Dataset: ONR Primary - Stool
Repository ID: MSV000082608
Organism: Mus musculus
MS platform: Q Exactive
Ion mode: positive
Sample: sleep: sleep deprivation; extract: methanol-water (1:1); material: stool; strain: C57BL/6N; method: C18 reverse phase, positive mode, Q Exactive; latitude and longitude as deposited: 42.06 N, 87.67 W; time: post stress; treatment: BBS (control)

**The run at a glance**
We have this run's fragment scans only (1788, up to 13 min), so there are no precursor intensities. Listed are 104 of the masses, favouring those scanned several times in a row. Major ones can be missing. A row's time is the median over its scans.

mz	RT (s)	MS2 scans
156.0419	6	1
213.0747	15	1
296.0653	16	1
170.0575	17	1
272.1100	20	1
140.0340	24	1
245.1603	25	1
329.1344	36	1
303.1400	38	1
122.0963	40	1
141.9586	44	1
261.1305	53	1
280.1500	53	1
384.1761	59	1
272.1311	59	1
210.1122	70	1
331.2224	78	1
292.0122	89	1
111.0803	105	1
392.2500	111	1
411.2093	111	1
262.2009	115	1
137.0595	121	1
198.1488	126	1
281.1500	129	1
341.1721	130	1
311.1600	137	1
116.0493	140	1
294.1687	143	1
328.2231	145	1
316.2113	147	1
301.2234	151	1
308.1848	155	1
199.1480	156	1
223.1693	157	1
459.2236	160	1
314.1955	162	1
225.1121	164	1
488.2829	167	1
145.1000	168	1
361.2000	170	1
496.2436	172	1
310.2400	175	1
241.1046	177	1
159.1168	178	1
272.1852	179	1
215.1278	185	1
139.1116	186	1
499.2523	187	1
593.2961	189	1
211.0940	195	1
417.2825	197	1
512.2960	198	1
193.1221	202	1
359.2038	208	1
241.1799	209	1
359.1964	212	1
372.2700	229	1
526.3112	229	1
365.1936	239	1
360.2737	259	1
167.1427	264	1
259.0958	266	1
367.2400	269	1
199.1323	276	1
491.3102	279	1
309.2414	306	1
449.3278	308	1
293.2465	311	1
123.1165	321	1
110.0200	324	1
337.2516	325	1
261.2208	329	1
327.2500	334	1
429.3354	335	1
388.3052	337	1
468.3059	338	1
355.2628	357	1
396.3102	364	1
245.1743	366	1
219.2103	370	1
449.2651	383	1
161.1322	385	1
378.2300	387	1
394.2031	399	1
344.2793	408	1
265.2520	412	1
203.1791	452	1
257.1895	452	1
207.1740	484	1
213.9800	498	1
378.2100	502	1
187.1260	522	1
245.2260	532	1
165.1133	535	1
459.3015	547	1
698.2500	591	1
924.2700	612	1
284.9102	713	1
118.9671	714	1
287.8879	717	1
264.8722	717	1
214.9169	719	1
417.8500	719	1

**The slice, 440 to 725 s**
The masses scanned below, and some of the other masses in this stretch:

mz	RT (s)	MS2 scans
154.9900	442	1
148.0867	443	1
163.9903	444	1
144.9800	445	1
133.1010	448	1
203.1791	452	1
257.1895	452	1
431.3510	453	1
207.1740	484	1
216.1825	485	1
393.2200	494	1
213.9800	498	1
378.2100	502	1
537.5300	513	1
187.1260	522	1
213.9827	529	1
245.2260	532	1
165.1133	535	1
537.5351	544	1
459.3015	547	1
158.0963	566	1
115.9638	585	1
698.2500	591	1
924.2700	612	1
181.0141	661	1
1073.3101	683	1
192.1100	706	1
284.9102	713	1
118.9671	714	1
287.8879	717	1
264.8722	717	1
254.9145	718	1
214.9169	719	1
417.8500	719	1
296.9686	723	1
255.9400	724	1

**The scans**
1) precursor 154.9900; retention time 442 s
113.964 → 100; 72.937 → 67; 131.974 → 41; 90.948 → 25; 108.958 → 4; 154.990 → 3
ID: Likely inorganic or metal-containing ion.

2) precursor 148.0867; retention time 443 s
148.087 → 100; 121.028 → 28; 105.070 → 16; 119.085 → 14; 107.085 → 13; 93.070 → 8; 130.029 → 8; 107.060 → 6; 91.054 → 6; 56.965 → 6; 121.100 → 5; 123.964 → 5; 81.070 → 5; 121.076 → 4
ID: C8H10N3+; most likely C8H9N3 as [M+H]+. No structure assigned.

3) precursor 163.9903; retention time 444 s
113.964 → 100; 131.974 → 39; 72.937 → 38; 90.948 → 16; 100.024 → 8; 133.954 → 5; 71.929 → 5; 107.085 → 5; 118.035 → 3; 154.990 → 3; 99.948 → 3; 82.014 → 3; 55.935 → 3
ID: Likely inorganic or metal-containing ion.

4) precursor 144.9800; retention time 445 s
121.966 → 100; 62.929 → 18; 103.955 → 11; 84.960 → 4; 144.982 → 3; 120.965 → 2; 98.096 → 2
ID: Likely inorganic or metal-containing ion. A better scan would help confirm this.

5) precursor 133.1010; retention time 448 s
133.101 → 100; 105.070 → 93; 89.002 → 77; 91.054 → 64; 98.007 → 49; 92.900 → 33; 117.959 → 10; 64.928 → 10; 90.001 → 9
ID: Composition C10H13+; not identified further.

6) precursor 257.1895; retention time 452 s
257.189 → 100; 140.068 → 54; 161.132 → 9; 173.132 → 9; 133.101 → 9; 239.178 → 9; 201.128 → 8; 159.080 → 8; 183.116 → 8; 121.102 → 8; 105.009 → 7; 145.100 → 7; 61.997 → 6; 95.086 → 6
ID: Composition C18H25O+; not identified further.

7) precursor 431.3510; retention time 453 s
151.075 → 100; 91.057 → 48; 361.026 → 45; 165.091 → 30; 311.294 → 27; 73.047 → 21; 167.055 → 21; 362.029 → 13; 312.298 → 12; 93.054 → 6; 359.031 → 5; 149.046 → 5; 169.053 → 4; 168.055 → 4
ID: Ion formula probably C28H47O3+. A better scan would help confirm this. Some main peaks are unassigned, so the spectrum may be mixed.

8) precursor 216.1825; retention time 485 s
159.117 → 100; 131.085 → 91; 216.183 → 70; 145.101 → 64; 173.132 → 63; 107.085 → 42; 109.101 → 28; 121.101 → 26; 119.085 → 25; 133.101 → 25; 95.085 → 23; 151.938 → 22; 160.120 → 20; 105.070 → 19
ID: Composition C16H23+; not identified further. The selected precursor is its M+1 isotope peak.

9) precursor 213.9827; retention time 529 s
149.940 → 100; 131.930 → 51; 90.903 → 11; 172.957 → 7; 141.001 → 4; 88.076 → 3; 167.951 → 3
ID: Likely inorganic or metal-containing ion.

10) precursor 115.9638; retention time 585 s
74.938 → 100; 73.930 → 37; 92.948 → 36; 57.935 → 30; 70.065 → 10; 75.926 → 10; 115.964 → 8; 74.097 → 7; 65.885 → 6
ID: Likely inorganic or metal-containing ion.

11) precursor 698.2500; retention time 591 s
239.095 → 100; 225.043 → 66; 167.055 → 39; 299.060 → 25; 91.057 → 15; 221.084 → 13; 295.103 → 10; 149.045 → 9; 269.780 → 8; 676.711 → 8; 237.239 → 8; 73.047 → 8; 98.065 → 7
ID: Likely siloxane background ion.

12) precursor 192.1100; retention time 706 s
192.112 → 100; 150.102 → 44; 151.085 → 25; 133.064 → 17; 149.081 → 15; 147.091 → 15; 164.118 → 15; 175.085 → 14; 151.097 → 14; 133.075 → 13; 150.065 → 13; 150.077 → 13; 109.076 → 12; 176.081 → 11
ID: Fragments with one fitting formula: 150.102 C8H12N3+, 109.076 C6H9N2+.

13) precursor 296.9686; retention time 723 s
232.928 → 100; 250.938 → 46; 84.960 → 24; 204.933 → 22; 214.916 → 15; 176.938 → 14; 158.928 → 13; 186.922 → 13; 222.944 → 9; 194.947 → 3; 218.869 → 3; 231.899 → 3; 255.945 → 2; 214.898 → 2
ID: Likely inorganic or metal-containing ion.

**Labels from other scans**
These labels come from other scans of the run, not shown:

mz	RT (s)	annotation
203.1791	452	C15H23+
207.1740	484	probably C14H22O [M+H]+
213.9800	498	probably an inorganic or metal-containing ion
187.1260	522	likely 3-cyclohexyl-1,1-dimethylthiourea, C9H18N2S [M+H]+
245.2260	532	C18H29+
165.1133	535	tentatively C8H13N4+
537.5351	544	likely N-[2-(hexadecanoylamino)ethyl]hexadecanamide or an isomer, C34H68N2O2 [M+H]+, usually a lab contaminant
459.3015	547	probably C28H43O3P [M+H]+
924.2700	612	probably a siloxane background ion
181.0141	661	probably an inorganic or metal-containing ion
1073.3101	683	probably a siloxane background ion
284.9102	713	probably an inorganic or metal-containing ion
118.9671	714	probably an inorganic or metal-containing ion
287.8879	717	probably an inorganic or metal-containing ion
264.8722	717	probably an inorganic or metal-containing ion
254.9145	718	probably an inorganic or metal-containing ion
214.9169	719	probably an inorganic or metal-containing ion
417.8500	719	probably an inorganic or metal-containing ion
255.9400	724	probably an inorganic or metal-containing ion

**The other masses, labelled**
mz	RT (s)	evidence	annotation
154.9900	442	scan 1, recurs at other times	probably an inorganic or metal-containing ion (perhaps background, or a peak's tail)
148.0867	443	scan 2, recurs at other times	probably C8H9N3 [M+H]+ (perhaps background, or a peak's tail)
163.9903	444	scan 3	probably an inorganic or metal-containing ion
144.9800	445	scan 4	probably an inorganic or metal-containing ion
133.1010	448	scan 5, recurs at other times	probably C10H13+ (perhaps background, or a peak's tail)
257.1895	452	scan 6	probably C18H25O+
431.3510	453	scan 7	tentatively C28H47O3+ (the spectrum may be mixed)
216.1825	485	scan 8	perhaps an isotope peak of C16H23+
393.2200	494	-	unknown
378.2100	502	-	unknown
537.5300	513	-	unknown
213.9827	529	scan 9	probably an inorganic or metal-containing ion
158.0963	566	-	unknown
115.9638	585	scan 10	probably an inorganic or metal-containing ion
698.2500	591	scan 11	probably a siloxane background ion
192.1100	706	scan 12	unknown
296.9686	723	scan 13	probably an inorganic or metal-containing ion